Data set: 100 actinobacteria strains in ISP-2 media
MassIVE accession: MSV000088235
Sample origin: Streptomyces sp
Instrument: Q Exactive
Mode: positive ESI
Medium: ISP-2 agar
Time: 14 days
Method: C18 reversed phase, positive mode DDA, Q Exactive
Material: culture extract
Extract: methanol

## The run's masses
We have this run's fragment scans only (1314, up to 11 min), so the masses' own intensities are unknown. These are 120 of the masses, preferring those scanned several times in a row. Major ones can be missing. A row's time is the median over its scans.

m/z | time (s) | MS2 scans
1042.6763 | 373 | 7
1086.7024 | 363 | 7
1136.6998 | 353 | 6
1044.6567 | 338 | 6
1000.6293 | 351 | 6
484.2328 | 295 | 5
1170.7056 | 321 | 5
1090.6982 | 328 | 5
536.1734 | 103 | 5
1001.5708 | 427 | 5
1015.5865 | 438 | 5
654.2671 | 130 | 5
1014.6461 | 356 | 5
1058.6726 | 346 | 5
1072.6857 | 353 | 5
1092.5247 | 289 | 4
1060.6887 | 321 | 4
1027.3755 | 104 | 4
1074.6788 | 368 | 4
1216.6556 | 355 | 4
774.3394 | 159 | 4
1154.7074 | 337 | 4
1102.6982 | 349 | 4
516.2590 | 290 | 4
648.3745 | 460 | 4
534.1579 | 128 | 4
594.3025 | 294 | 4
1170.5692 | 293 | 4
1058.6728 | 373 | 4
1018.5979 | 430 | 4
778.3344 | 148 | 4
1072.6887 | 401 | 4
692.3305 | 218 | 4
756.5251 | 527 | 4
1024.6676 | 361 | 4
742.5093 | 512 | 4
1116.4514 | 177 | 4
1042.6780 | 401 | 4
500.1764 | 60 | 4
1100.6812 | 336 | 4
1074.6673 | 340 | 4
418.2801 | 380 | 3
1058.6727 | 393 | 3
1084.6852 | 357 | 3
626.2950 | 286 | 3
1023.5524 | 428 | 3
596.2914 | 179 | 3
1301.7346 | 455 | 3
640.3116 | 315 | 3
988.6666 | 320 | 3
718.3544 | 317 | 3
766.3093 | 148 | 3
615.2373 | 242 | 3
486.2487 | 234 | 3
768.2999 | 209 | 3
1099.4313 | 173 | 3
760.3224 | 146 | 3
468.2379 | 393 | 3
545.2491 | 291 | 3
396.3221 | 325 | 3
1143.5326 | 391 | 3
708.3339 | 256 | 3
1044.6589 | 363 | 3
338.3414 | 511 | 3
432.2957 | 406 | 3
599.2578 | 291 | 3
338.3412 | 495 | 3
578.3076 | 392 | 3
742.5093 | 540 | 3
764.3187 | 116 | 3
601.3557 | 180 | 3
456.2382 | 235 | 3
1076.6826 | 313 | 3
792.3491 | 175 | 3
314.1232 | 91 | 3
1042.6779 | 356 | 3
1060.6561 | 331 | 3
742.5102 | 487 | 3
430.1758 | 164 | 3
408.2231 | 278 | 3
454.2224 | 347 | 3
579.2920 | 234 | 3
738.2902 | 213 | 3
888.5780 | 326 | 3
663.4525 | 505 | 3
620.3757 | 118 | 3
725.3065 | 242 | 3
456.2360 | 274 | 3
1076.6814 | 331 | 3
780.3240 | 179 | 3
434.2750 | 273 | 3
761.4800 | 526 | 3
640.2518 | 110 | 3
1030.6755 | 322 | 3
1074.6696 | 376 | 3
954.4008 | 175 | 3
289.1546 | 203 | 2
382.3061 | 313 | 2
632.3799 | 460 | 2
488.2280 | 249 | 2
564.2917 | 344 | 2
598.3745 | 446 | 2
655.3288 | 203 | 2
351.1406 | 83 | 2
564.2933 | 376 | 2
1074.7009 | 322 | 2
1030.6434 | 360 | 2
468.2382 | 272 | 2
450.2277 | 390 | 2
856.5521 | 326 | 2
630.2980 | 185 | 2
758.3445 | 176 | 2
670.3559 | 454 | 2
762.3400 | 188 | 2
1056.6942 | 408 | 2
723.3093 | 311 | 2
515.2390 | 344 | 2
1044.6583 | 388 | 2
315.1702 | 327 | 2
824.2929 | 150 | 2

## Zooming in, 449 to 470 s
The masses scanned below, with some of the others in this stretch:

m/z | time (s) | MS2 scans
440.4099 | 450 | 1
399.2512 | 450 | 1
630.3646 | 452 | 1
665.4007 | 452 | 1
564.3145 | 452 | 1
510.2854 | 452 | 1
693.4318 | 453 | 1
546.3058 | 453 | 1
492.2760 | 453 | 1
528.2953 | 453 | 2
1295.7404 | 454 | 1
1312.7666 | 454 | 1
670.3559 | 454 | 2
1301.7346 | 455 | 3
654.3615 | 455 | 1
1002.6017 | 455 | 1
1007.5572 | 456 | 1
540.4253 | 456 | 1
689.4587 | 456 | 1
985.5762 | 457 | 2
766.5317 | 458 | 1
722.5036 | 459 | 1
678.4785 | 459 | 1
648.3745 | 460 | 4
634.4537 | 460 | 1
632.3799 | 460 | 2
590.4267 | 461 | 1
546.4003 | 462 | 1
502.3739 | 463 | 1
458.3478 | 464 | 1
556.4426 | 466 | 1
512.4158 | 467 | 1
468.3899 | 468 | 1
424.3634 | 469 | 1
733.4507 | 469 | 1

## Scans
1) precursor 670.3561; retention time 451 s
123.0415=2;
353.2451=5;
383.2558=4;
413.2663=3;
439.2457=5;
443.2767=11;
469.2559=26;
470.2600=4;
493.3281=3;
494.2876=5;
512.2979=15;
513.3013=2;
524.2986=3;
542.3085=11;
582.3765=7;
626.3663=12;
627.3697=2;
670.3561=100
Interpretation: Likely formula C35H53NO10 ([M+Na]+, ion C35H53NNaO10+). (p = 0.96).
Peaks:
  670.3561 C35H53NNaO10+ precursor
  626.3663 C34H53NNaO8+ (loss of CO2)
  524.2986 C29H43NNaO6+
  493.3281 C30H46NaO4+
  443.2767 C25H40NaO5+
  383.2558 C23H36NaO3+
  353.2451 C22H34NaO2+
  123.0415 C5H8NaO2+

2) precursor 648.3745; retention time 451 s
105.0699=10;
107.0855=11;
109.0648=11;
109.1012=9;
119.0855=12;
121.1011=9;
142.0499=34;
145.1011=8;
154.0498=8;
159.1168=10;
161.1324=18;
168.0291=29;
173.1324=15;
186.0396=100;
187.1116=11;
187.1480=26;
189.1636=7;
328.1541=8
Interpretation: Likely formula C35H53NO10 ([M+H]+, ion C35H54NO10+). (p = 0.81).
Peaks:
  328.1541 C19H22NO4+
  189.1636 C14H21+
  187.1480 C14H19+
  187.1116 C13H15O+
  186.0396 C7H8NO5+
  173.1324 C13H17+
  168.0291 C7H6NO4+
  161.1324 C12H17+
  159.1168 C12H15+
  154.0498 C7H8NO3+
  145.1011 C11H13+
  142.0499 C6H8NO3+
  121.1011 C9H13+
  119.0855 C9H11+
  109.1012 C8H13+
  109.0648 C7H9O+
  107.0855 C8H11+
  105.0699 C8H9+

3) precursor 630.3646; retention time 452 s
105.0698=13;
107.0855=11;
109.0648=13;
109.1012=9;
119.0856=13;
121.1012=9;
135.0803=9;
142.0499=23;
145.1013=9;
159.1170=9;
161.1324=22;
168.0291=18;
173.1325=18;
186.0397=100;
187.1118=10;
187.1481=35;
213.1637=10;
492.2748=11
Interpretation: Best ion formula, uncertain: C35H52NO9+. This ion alone may not settle the call. (p = 0.80).
Peaks:
  213.1637 C16H21+
  187.1481 C14H19+
  187.1118 C13H15O+
  186.0397 C7H8NO5+
  173.1325 C13H17+
  168.0291 C7H6NO4+
  161.1324 C12H17+
  159.1170 C12H15+
  145.1013 C11H13+
  142.0499 C6H8NO3+
  135.0803 C9H11O+
  121.1012 C9H13+
  119.0856 C9H11+
  109.1012 C8H13+
  109.0648 C7H9O+
  107.0855 C8H11+
  105.0698 C8H9+

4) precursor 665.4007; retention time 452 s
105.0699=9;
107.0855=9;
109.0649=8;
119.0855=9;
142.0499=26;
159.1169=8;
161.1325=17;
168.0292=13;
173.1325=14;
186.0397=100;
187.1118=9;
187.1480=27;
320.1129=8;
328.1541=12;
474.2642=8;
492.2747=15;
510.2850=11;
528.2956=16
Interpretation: Appears at about the same time as scan 1, and the two masses fit one molecule, C35H53NO10, as [M+Na]+ there and [M+NH4]+ here. That would make the ion C35H57N2O10+.
Peaks:
  528.2956 C27H44O10+•
  510.2850 C27H42O9+•
  328.1541 C19H22NO4+
  320.1129 C16H18NO6+
  187.1480 C14H19+
  187.1118 C13H15O+
  186.0397 C7H8NO5+
  173.1325 C13H17+
  168.0292 C7H6NO4+
  161.1325 C12H17+
  159.1169 C12H15+
  142.0499 C6H8NO3+
  119.0855 C9H11+
  109.0649 C7H9O+
  107.0855 C8H11+
  105.0699 C8H9+

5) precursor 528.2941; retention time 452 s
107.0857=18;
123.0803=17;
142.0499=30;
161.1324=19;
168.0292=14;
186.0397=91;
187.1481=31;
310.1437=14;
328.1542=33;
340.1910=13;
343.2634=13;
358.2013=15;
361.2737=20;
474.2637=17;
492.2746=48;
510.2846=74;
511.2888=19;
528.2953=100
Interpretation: Likely formula C30H41NO7 ([M+H]+, ion C30H42NO7+). (p = 0.82).
Ranked candidates for C30H41NO7 [M+H]+:
  Corallopyronin A, CC=CCC=C(C)C(O)CCC(C)=CC=C(C)C(=O)c1c(O)cc(C(C)CCC=CNC(=O)OC)oc1=O: 0.16
  Corallopyronin C, CC=CCC=C(C)C1CCC(C)(C=CC(C)C(=O)c2c(O)cc(C(C)CCC=CNC(=O)OC)oc2=O)O1: 0.04
  something else: 0.80
Peaks:
  528.2953 C30H42NO7+ precursor
  510.2846 C30H40NO6+ (loss of H2O)
  492.2746 C30H38NO5+ (loss of 2 H2O)
  474.2637 C30H36NO4+ (loss of 3 H2O)
  361.2737 C23H37O3+
  358.2013 C21H28NO4+
  343.2634 C23H35O2+
  340.1910 C21H26NO3+
  328.1542 C19H22NO4+
  310.1437 C19H20NO3+
  187.1481 C14H19+
  186.0397 C7H8NO5+
  168.0292 C7H6NO4+
  161.1324 C12H17+
  142.0499 C6H8NO3+
  123.0803 C8H11O+
  107.0857 C8H11+

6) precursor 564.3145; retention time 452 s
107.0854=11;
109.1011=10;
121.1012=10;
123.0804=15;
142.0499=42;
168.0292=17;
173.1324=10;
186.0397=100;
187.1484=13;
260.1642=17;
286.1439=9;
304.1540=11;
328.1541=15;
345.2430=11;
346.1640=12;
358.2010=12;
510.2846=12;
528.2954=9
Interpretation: Likely formula C30H45NO9 ([M+H]+, ion C30H46NO9+). (p = 0.86).
Peaks:
  528.2954 C30H42NO7+ (loss of 2 H2O)
  510.2846 C30H40NO6+ (loss of 3 H2O)
  358.2010 C21H28NO4+
  346.1640 C19H24NO5+
  345.2430 C22H33O3+
  328.1541 C19H22NO4+
  304.1540 C17H22NO4+
  286.1439 C17H20NO3+
  260.1642 C16H22NO2+
  187.1484 C14H19+
  186.0397 C7H8NO5+
  173.1324 C13H17+
  168.0292 C7H6NO4+
  142.0499 C6H8NO3+
  123.0804 C8H11O+
  121.1012 C9H13+
  109.1011 C8H13+
  107.0854 C8H11+

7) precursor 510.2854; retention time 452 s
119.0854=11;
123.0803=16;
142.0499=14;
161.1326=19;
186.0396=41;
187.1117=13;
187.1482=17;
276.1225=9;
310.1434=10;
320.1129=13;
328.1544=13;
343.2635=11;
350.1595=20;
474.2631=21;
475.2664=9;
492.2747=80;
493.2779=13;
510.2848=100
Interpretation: Appears at about the same time as scan 5, and together they fit one molecule, C30H41NO7, as [M+H]+ there and [M+H-H2O]+ here. So this ion is probably C30H40NO6+.
Peaks:
  510.2848 C30H40NO6+ precursor
  492.2747 C30H38NO5+ (loss of H2O)
  474.2631 C30H36NO4+ (loss of 2 H2O)
  350.1595 C18H24NO6+
  343.2635 C23H35O2+
  328.1544 C19H22NO4+
  320.1129 C16H18NO6+
  310.1434 C19H20NO3+
  276.1225 C15H18NO4+
  187.1482 C14H19+
  187.1117 C13H15O+
  186.0396 C7H8NO5+
  161.1326 C12H17+
  142.0499 C6H8NO3+
  123.0803 C8H11O+
  119.0854 C9H11+

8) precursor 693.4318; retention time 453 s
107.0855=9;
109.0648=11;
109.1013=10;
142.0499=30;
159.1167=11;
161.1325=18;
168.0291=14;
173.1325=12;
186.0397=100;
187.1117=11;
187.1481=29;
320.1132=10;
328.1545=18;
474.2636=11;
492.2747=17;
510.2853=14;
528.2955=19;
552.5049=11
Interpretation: Best ion formula, uncertain: C37H61N2O10+. (p = 0.65).
Peaks:
  528.2955 C27H44O10+•
  474.2636 C27H38O7+•
  328.1545 C19H22NO4+
  320.1132 C16H18NO6+
  187.1481 C14H19+
  187.1117 C13H15O+
  186.0397 C7H8NO5+
  173.1325 C13H17+
  168.0291 C7H6NO4+
  161.1325 C12H17+
  159.1167 C12H15+
  142.0499 C6H8NO3+
  109.1013 C8H13+
  109.0648 C7H9O+
  107.0855 C8H11+

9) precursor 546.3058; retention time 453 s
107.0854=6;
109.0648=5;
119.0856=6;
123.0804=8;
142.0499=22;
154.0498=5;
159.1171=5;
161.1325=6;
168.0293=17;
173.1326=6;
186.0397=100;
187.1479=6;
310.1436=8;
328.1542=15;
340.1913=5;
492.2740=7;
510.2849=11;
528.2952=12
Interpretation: Elutes with scan 6, and together they fit one molecule, C30H45NO9, as [M+H]+ there and [M+H-H2O]+ here. That would make the ion C30H44NO8+.
Peaks:
  528.2952 C30H42NO7+ (loss of H2O)
  510.2849 C30H40NO6+ (loss of 2 H2O)
  492.2740 C30H38NO5+ (loss of 3 H2O)
  340.1913 C21H26NO3+
  328.1542 C19H22NO4+
  310.1436 C19H20NO3+
  187.1479 C14H19+
  186.0397 C7H8NO5+
  173.1326 C13H17+
  168.0293 C7H6NO4+
  161.1325 C12H17+
  159.1171 C12H15+
  154.0498 C7H8NO3+
  142.0499 C6H8NO3+
  123.0804 C8H11O+
  119.0856 C9H11+
  109.0648 C7H9O+
  107.0854 C8H11+

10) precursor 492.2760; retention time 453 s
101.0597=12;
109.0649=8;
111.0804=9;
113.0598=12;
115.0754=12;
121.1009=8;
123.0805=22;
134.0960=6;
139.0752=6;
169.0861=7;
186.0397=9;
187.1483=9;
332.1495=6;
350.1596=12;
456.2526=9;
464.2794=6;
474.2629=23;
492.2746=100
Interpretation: Best ion formula, uncertain: C30H38NO5+. This ion alone may not settle the call. (p = 0.69).
Peaks:
  492.2746 C30H38NO5+ precursor
  474.2629 C30H36NO4+ (loss of H2O)
  464.2794 C29H38NO4+ (loss of CO)
  456.2526 C30H34NO3+ (loss of 2 H2O)
  332.1495 C18H22NO5+
  187.1483 C14H19+
  186.0397 C7H8NO5+
  169.0861 C9H13O3+
  139.0752 C8H11O2+
  134.0960 C9H12N+
  123.0805 C8H11O+
  121.1009 C9H13+
  115.0754 C6H11O2+
  113.0598 C6H9O2+
  111.0804 C7H11O+
  109.0649 C7H9O+
  101.0597 C5H9O2+

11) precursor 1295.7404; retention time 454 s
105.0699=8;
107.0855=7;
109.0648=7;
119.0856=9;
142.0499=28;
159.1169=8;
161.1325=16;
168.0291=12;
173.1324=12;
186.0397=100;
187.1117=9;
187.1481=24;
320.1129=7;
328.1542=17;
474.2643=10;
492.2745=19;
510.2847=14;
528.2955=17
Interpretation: Fragments with one fitting formula: 173.1324 C13H17+, 161.1325 C12H17+, 159.1169 C12H15+, 142.0499 C6H8NO3+, 119.0856 C9H11+, 109.0648 C7H9O+, 107.0855 C8H11+, 105.0699 C8H9+.

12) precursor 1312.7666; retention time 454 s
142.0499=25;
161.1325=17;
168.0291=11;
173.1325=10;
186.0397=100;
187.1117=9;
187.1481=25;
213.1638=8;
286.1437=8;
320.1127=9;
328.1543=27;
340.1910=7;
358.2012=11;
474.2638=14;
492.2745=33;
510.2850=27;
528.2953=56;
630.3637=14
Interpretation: Fragments with one fitting formula: 173.1325 C13H17+, 161.1325 C12H17+, 142.0499 C6H8NO3+.

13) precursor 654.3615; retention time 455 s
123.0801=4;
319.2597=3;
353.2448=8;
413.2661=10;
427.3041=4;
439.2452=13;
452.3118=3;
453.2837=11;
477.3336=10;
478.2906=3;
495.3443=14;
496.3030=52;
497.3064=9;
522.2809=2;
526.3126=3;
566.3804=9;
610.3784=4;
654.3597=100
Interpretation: Best ion formula, uncertain: C35H53NNaO9+. This ion alone may not settle the call. (p = 0.83).
Peaks:
  654.3597 C35H53NNaO9+ precursor
  566.3804 C33H53NNaO5+ (loss of C2O4)
  526.3126 C29H45NNaO6+
  522.2809 C29H41NNaO6+
  452.3118 C27H43NNaO3+
  439.2452 C25H36NaO5+
  413.2661 C24H38NaO4+
  353.2448 C22H34NaO2+
  319.2597 C19H36NaO2+
  123.0801 C8H11O+

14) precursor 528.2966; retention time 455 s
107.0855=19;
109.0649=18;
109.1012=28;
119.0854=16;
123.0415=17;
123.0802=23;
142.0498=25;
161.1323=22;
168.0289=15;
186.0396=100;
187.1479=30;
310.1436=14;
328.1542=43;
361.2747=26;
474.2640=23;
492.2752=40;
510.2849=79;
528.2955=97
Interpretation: Appears at about the same time as scan 6, and the two masses fit one molecule, C30H45NO9, as [M+H]+ there and [M+H-2H2O]+ here. So this ion is probably C30H42NO7+.
Peaks:
  528.2955 C30H42NO7+ precursor
  510.2849 C30H40NO6+ (loss of H2O)
  492.2752 C30H38NO5+ (loss of 2 H2O)
  474.2640 C30H36NO4+ (loss of 3 H2O)
  361.2747 C23H37O3+
  328.1542 C19H22NO4+
  310.1436 C19H20NO3+
  187.1479 C14H19+
  186.0396 C7H8NO5+
  168.0289 C7H6NO4+
  161.1323 C12H17+
  142.0498 C6H8NO3+
  123.0802 C8H11O+
  119.0854 C9H11+
  109.1012 C8H13+
  109.0649 C7H9O+
  107.0855 C8H11+

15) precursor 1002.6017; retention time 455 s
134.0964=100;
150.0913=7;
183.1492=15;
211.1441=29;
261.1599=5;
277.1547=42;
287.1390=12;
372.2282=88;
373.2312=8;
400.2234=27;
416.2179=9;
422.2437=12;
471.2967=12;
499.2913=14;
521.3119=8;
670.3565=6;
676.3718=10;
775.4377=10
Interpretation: [M+NH4]+ of C53H76N8O10; a weak lead is CCC(=O)NC1C(=O)NC(Cc2ccccc2)C(=O)NC(CC(C)C)C(=O)NC(C(C)C)C(=O)N2CCCC2C(=O)NC(CC(C)C)C(=O)N(C)C(Cc2ccccc2)C(=O)N2CCCC2C(=O)OC1C or something close to it. (p = 0.51).
Peaks:
  422.2437 C25H32N3O3+
  372.2282 C21H30N3O3+
  287.1390 C16H19N2O3+
  277.1547 C15H21N2O3+
  261.1599 C15H21N2O2+
  211.1441 C11H19N2O2+
  183.1492 C10H19N2O+
  150.0913 C9H12NO+
  134.0964 C9H12N+

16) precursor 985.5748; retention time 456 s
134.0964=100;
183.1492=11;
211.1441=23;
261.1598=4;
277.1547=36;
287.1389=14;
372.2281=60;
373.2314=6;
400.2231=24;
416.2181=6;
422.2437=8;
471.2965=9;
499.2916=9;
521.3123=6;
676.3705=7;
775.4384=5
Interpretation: Appears at about the same time as scan 15, and the two masses fit one molecule, C53H76N8O10, as [M+NH4]+ there and [M+H]+ here. That would make the ion C53H77N8O10+.
Peaks:
  676.3705 C37H50N5O7+
  422.2437 C25H32N3O3+
  372.2281 C21H30N3O3+
  287.1389 C16H19N2O3+
  277.1547 C15H21N2O3+
  261.1598 C15H21N2O2+
  211.1441 C11H19N2O2+
  183.1492 C10H19N2O+
  134.0964 C9H12N+

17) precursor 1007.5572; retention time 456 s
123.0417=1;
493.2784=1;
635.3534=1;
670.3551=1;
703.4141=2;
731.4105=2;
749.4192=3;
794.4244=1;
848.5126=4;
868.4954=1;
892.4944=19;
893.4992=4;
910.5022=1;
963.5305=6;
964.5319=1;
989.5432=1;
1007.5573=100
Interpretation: Comes out with scan 15, and together they fit one molecule, C53H76N8O10, as [M+NH4]+ there and [M+Na]+ here. [M+Na]+ of C53H76N8O10; a weak lead is CCC(=O)NC1C(=O)NC(Cc2ccccc2)C(=O)NC(CC(C)C)C(=O)NC(C(C)C)C(=O)N2CCCC2C(=O)NC(CC(C)C)C(=O)N(C)C(Cc2ccccc2)C(=O)N2CCCC2C(=O)OC1C or something close to it. This ion alone may not settle the call. (p = 0.50).
Peaks:
  1007.5573 C53H76N8NaO10+ precursor
  989.5432 C53H74N8NaO9+ (loss of H2O)

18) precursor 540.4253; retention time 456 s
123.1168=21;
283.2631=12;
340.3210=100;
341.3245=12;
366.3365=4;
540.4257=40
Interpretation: Likely formula C31H57NO6 ([M+H]+, ion C31H58NO6+). (p = 0.81).
Ranked candidates for C31H57NO6 [M+H]+:
  CCCCCCCCCCCCCCCC(=O)OCCN1C(C)(C)CC(OC(=O)CCC(=O)O)CC1(C)C (in silico): 0.23
  something else: 0.77
Peaks:
  540.4257 C31H58NO6+ precursor
  366.3365 C23H44NO2+
  340.3210 C21H42NO2+
  283.2631 C18H35O2+
  123.1168 C9H15+

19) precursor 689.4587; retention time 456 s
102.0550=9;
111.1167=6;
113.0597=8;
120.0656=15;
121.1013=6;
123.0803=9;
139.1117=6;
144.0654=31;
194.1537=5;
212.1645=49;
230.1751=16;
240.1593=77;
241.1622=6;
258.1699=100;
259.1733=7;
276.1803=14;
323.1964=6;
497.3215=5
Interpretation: Fragments with one fitting formula: 144.0654 C6H10NO3+, 121.1013 C9H13+, 120.0656 C4H10NO3+, 111.1167 C8H15+, 102.0550 C4H8NO2+.

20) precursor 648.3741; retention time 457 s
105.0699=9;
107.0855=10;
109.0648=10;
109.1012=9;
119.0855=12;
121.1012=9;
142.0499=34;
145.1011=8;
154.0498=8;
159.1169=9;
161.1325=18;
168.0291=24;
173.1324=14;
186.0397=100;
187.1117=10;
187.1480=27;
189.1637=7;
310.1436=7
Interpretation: Likely formula C35H53NO10 ([M+H]+, ion C35H54NO10+). (p = 0.81).
Peaks:
  310.1436 C19H20NO3+
  189.1637 C14H21+
  187.1480 C14H19+
  187.1117 C13H15O+
  186.0397 C7H8NO5+
  173.1324 C13H17+
  168.0291 C7H6NO4+
  161.1325 C12H17+
  159.1169 C12H15+
  154.0498 C7H8NO3+
  145.1011 C11H13+
  142.0499 C6H8NO3+
  121.1012 C9H13+
  119.0855 C9H11+
  109.1012 C8H13+
  109.0648 C7H9O+
  107.0855 C8H11+
  105.0699 C8H9+

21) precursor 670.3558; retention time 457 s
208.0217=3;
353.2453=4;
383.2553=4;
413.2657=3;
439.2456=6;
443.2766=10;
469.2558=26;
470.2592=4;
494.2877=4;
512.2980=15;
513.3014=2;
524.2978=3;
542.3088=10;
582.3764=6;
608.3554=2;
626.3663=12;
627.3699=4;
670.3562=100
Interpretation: Likely formula C35H53NO10 ([M+Na]+, ion C35H53NNaO10+). (p = 0.96).
Peaks:
  670.3562 C35H53NNaO10+ precursor
  626.3663 C34H53NNaO8+ (loss of CO2)
  608.3554 C34H51NNaO7+ (loss of CH2O3)
  524.2978 C29H43NNaO6+
  443.2766 C25H40NaO5+
  413.2657 C24H38NaO4+
  383.2553 C23H36NaO3+
  353.2453 C22H34NaO2+
  208.0217 C7H7NNaO5+

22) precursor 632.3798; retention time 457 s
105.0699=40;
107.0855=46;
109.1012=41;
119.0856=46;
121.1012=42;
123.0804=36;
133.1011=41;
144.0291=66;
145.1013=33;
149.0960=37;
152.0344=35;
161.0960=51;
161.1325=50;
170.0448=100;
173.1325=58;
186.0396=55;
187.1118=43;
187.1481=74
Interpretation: Likely formula C35H53NO9 ([M+H]+, ion C35H54NO9+). (p = 0.77).
Peaks:
  187.1481 C14H19+
  187.1118 C13H15O+
  186.0396 C7H8NO5+
  173.1325 C13H17+
  170.0448 C7H8NO4+
  161.1325 C12H17+
  161.0960 C11H13O+
  152.0344 C7H6NO3+
  149.0960 C10H13O+
  145.1013 C11H13+
  144.0291 C5H6NO4+
  133.1011 C10H13+
  123.0804 C8H11O+
  121.1012 C9H13+
  119.0856 C9H11+
  109.1012 C8H13+
  107.0855 C8H11+
  105.0699 C8H9+

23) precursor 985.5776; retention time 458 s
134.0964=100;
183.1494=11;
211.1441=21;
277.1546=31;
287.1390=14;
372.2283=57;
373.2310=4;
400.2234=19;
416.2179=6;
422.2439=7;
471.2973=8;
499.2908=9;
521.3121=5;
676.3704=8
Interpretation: Appears at about the same time as scan 15, and together they fit one molecule, C53H76N8O10, as [M+NH4]+ there and [M+H]+ here. So this ion is probably C53H77N8O10+.
Peaks:
  676.3704 C37H50N5O7+
  422.2439 C25H32N3O3+
  372.2283 C21H30N3O3+
  287.1390 C16H19N2O3+
  277.1546 C15H21N2O3+
  211.1441 C11H19N2O2+
  183.1494 C10H19N2O+
  134.0964 C9H12N+

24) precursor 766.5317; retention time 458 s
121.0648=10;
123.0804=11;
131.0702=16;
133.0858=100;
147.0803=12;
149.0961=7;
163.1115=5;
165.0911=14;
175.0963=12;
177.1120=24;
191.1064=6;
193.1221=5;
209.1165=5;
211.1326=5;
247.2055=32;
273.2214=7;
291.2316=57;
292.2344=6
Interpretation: [M+NH4]+ of C39H72O13; a weak lead is CCCCCCCCCc1ccc(OCCOCCOCCOCCOCCOCCOCCOCCOCCOCCOCCOCCO)cc1 or something close to it. (p = 0.52).
Ranked candidates for C39H72O13 [M+NH4]+:
  CCCCCCCCCc1ccc(OCCOCCOCCOCCOCCOCCOCCOCCOCCOCCOCCOCCO)cc1: 0.36
  CCC(C)CCC(CC)c1ccc(OCCOCCOCCOCCOCCOCCOCCOCCOCCOCCOCCOCCO)cc1: 0.04
  CCCCCCC(C)(C)c1ccc(OCCOCCOCCOCCOCCOCCOCCOCCOCCOCCOCCOCCO)cc1: 0.03
  something else: 0.57
Peaks:
  291.2316 C19H31O2+
  273.2214 C19H29O+
  247.2055 C17H27O+
  211.1326 C12H19O3+
  209.1165 C12H17O3+
  193.1221 C12H17O2+
  191.1064 C12H15O2+
  177.1120 C8H17O4+
  175.0963 C8H15O4+
  165.0911 C10H13O2+
  163.1115 C11H15O+
  149.0961 C10H13O+
  147.0803 C10H11O+
  133.0858 C6H13O3+
  131.0702 C6H11O3+
  123.0804 C8H11O+
  121.0648 C8H9O+

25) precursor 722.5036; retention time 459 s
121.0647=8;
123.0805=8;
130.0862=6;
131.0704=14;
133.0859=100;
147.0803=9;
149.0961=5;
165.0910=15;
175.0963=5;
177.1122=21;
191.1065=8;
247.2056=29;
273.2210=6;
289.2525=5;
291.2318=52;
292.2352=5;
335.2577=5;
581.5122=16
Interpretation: [M+NH4]+ of C37H68O12; a weak lead is CCCCCCCCCc1ccc(OCCOCCOCCOCCOCCOCCOCCOCCOCCOCCOCCO)cc1 or something close to it. (p = 0.52). Class: Phenol ethers.
Ranked candidates for C37H68O12 [M+NH4]+:
  CCCCCCCCCc1ccc(OCCOCCOCCOCCOCCOCCOCCOCCOCCOCCOCCO)cc1: 0.39
  CCCCCCC(C)(C)c1ccc(OCCOCCOCCOCCOCCOCCOCCOCCOCCOCCOCCO)cc1: 0.05
  CCC(C)CCC(CC)c1ccc(OCCOCCOCCOCCOCCOCCOCCOCCOCCOCCOCCO)cc1: 0.05
  CCCCCC(C)(CC)c1ccc(OCCOCCOCCOCCOCCOCCOCCOCCOCCOCCOCCO)cc1: 0.04
  something else: 0.47
Peaks:
  581.5122 C36H69O5+
  335.2577 C21H35O3+
  291.2318 C19H31O2+
  289.2525 C20H33O+
  273.2210 C19H29O+
  247.2056 C17H27O+
  191.1065 C12H15O2+
  177.1122 C8H17O4+
  175.0963 C8H15O4+
  165.0910 C10H13O2+
  149.0961 C10H13O+
  147.0803 C10H11O+
  133.0859 C6H13O3+
  131.0704 C6H11O3+
  123.0805 C8H11O+
  121.0647 C8H9O+

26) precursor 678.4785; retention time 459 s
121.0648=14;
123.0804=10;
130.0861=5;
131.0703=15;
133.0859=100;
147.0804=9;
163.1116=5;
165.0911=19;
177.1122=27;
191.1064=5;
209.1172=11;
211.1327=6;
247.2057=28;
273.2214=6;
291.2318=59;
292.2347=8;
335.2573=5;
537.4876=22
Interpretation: Ion formula C35H68NO11+; adduct and structure open. (p = 0.96).
Peaks:
  537.4876 C34H65O4+
  335.2573 C21H35O3+
  291.2318 C19H31O2+
  273.2214 C19H29O+
  247.2057 C17H27O+
  211.1327 C12H19O3+
  209.1172 C12H17O3+
  191.1064 C12H15O2+
  177.1122 C8H17O4+
  165.0911 C10H13O2+
  163.1116 C11H15O+
  147.0804 C10H11O+
  133.0859 C6H13O3+
  131.0703 C6H11O3+
  123.0804 C8H11O+
  121.0648 C8H9O+

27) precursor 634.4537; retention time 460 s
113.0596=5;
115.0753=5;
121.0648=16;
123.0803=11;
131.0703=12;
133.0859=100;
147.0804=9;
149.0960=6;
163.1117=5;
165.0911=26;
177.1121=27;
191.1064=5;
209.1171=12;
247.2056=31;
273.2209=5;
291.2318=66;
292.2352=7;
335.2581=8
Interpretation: Tentatively Nonoxynol-9, CCCCCCCCCc1ccc(OCCOCCOCCOCCOCCOCCOCCOCCOCCO)cc1 (C33H60O10, [M+NH4]+). (p = 0.64).
Ranked candidates for C33H60O10 [M+NH4]+:
  Nonoxynol-9, CCCCCCCCCc1ccc(OCCOCCOCCOCCOCCOCCOCCOCCOCCO)cc1: 0.64
  CCC(C)CC(C)(CC)c1ccc(OCCOCCOCCOCCOCCOCCOCCOCCOCCO)cc1: 0.06
  CCC(C)CCC(CC)c1ccc(OCCOCCOCCOCCOCCOCCOCCOCCOCCO)cc1: 0.05
  CCCCCCC(C)(C)c1ccc(OCCOCCOCCOCCOCCOCCOCCOCCOCCO)cc1: 0.04
  something else: 0.21
Peaks:
  335.2581 C21H35O3+
  291.2318 C19H31O2+
  273.2209 C19H29O+
  247.2056 C17H27O+
  209.1171 C12H17O3+
  191.1064 C12H15O2+
  177.1121 C8H17O4+
  165.0911 C10H13O2+
  163.1117 C11H15O+
  149.0960 C10H13O+
  147.0804 C10H11O+
  133.0859 C6H13O3+
  131.0703 C6H11O3+
  123.0803 C8H11O+
  121.0648 C8H9O+
  115.0753 C6H11O2+
  113.0596 C6H9O2+

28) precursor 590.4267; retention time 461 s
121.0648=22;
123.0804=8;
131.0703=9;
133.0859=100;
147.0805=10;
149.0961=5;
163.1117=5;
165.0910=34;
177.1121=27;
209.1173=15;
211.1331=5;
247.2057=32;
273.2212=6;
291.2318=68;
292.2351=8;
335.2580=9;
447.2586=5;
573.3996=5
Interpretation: [M+NH4]+ of C31H56O9; a weak lead is CCCCCCCCCc1ccc(OCCOCCOCCOCCOCCOCCOCCOCCO)cc1 or something close to it. (p = 0.52).
Ranked candidates for C31H56O9 [M+NH4]+:
  CCCCCCCCCc1ccc(OCCOCCOCCOCCOCCOCCOCCOCCO)cc1: 0.32
  CCCCCCC(C)(C)c1ccc(OCCOCCOCCOCCOCCOCCOCCOCCO)cc1: 0.06
  CCC(C)CCC(CC)c1ccc(OCCOCCOCCOCCOCCOCCOCCOCCO)cc1: 0.04
  CCCCC(CCCC)c1ccc(OCCOCCOCCOCCOCCOCCOCCOCCO)cc1: 0.04
  CCCCCC(C)(CC)c1ccc(OCCOCCOCCOCCOCCOCCOCCOCCO)cc1: 0.03
  something else: 0.51
Peaks:
  573.3996 C31H57O9+ (loss of NH3)
  447.2586 C22H39O9+
  291.2318 C19H31O2+
  273.2212 C19H29O+
  247.2057 C17H27O+
  211.1331 C12H19O3+
  209.1173 C12H17O3+
  165.0910 C10H13O2+
  163.1117 C11H15O+
  149.0961 C10H13O+
  147.0805 C10H11O+
  131.0703 C6H11O3+
  123.0804 C8H11O+
  121.0648 C8H9O+

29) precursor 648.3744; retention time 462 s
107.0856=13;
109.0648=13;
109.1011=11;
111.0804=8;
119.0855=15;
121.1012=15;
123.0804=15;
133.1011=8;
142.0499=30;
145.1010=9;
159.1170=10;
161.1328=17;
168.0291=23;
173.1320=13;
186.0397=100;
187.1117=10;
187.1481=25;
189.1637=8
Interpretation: Likely formula C35H53NO10 ([M+H]+, ion C35H54NO10+). (p = 0.80).
Peaks:
  189.1637 C14H21+
  187.1481 C14H19+
  187.1117 C13H15O+
  186.0397 C7H8NO5+
  173.1320 C13H17+
  168.0291 C7H6NO4+
  161.1328 C12H17+
  159.1170 C12H15+
  145.1010 C11H13+
  142.0499 C6H8NO3+
  133.1011 C10H13+
  123.0804 C8H11O+
  121.1012 C9H13+
  119.0855 C9H11+
  111.0804 C7H11O+
  109.1011 C8H13+
  109.0648 C7H9O+
  107.0856 C8H11+

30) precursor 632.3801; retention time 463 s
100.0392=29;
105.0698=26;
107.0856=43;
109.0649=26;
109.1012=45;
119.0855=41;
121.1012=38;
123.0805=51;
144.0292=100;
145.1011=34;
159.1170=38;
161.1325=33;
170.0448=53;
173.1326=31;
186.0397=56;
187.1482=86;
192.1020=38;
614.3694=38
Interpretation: Likely formula C35H53NO9 ([M+H]+, ion C35H54NO9+). (p = 0.74).
Peaks:
  614.3694 C35H52NO8+ (loss of H2O)
  192.1020 C11H14NO2+
  187.1482 C14H19+
  186.0397 C7H8NO5+
  173.1326 C13H17+
  170.0448 C7H8NO4+
  161.1325 C12H17+
  159.1170 C12H15+
  145.1011 C11H13+
  144.0292 C5H6NO4+
  123.0805 C8H11O+
  121.1012 C9H13+
  119.0855 C9H11+
  109.1012 C8H13+
  109.0649 C7H9O+
  107.0856 C8H11+
  105.0698 C8H9+
  100.0392 C4H6NO2+

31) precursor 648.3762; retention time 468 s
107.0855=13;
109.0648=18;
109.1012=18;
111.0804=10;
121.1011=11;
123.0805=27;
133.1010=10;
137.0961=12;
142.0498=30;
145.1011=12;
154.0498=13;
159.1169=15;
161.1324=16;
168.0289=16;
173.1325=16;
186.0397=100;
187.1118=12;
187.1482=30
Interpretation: Likely formula C35H53NO10 ([M+H]+, ion C35H54NO10+). (p = 0.78).
Peaks:
  187.1482 C14H19+
  187.1118 C13H15O+
  186.0397 C7H8NO5+
  173.1325 C13H17+
  168.0289 C7H6NO4+
  161.1324 C12H17+
  159.1169 C12H15+
  154.0498 C7H8NO3+
  145.1011 C11H13+
  142.0498 C6H8NO3+
  137.0961 C9H13O+
  133.1010 C10H13+
  123.0805 C8H11O+
  121.1011 C9H13+
  111.0804 C7H11O+
  109.1012 C8H13+
  109.0648 C7H9O+
  107.0855 C8H11+

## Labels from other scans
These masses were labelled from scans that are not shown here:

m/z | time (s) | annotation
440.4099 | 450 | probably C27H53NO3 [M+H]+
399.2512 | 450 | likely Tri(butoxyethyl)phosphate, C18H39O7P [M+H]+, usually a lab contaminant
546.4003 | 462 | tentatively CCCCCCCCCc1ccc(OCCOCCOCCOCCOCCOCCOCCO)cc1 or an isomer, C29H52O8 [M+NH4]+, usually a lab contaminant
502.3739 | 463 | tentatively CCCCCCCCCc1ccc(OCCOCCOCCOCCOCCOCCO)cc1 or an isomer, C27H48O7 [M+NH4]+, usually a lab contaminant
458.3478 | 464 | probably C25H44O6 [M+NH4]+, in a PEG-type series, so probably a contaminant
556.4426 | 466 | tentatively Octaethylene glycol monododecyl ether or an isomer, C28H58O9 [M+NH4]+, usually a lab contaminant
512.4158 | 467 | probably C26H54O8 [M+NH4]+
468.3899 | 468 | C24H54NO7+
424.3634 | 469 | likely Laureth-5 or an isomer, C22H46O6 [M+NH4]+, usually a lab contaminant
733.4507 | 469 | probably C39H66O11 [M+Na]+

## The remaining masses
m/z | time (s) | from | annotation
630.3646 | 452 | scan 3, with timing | probably [M+H-H2O]+ of the molecule that gives 665.4007 (C35H53NO10)
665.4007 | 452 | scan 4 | probably C35H53NO10 [M+NH4]+
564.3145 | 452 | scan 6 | probably C30H45NO9 [M+H]+
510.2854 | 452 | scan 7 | C30H40NO6+
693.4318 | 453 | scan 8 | tentatively C37H61N2O10+
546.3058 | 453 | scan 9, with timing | probably [M+H-H2O]+ of the molecule that gives 564.3145 (C30H45NO9)
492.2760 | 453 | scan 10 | tentatively C30H38NO5+
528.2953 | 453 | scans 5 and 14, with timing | probably [M+H-2H2O]+ of the molecule that gives 564.3145 (C30H45NO9)
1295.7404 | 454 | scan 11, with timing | probably [2M+H]+ of the molecule that gives 665.4007 (C35H53NO10)
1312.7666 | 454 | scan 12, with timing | probably [2M+NH4]+ of the molecule that gives 665.4007 (C35H53NO10)
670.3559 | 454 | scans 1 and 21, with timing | probably [M+Na]+ of the molecule that gives 665.4007 (C35H53NO10)
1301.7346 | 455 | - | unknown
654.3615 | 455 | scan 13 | tentatively C35H53NNaO9+
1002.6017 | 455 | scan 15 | tentatively CCC(=O)NC1C(=O)NC(Cc2ccccc2)C(=O)NC(CC(C)C)C(=O)NC(C(C)C)C(=O)N2CCCC2C(=O)NC(CC(C)C)C(=O)N(C)C(Cc2ccccc2)C(=O)N2CCCC2C(=O)OC1C or an isomer, C53H76N8O10 [M+NH4]+
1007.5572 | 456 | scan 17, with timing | probably [M+Na]+ of the molecule that gives 1002.6017 (C53H76N8O10)
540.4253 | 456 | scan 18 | probably C31H57NO6 [M+H]+
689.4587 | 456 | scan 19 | unknown
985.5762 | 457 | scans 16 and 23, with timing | probably [M+H]+ of the molecule that gives 1002.6017 (C53H76N8O10)
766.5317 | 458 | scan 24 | tentatively CCCCCCCCCc1ccc(OCCOCCOCCOCCOCCOCCOCCOCCOCCOCCOCCOCCO)cc1 or an isomer, C39H72O13 [M+NH4]+, usually a lab contaminant
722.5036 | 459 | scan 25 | tentatively CCCCCCCCCc1ccc(OCCOCCOCCOCCOCCOCCOCCOCCOCCOCCOCCO)cc1 or an isomer, C37H68O12 [M+NH4]+, usually a lab contaminant
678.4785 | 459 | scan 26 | C35H68NO11+, in a PEG-type series, so probably a contaminant
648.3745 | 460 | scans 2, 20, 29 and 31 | probably C35H53NO10 [M+H]+
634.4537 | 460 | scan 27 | tentatively Nonoxynol-9, C33H60O10 [M+NH4]+, usually a lab contaminant
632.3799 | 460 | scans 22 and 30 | probably C35H53NO9 [M+H]+
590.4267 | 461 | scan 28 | tentatively CCCCCCCCCc1ccc(OCCOCCOCCOCCOCCOCCOCCOCCO)cc1 or an isomer, C31H56O9 [M+NH4]+, usually a lab contaminant

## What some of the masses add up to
- At 452 s, 5 masses probably come from one molecule, C35H53NO10: 665.4007 [M+NH4]+, 670.3559 [M+Na]+, 630.3646 [M+H-H2O]+, 1295.7404 [2M+H]+ and 1312.7666 [2M+NH4]+.
- At 452 s, 3 masses probably come from one molecule, C30H45NO9: 564.3145 [M+H]+, 546.3058 [M+H-H2O]+ and 528.2953 [M+H-2H2O]+.
- At 455 s, 3 masses probably come from one molecule, tentatively CCC(=O)NC1C(=O)NC(Cc2ccccc2)C(=O)NC(CC(C)C)C(=O)NC(C(C)C)C(=O)N2CCCC2C(=O)NC(CC(C)C)C(=O)N(C)C(Cc2ccccc2)C(=O)N2CCCC2C(=O)OC1C or an isomer (C53H76N8O10): 1002.6017 [M+NH4]+, 985.5762 [M+H]+ and 1007.5572 [M+Na]+.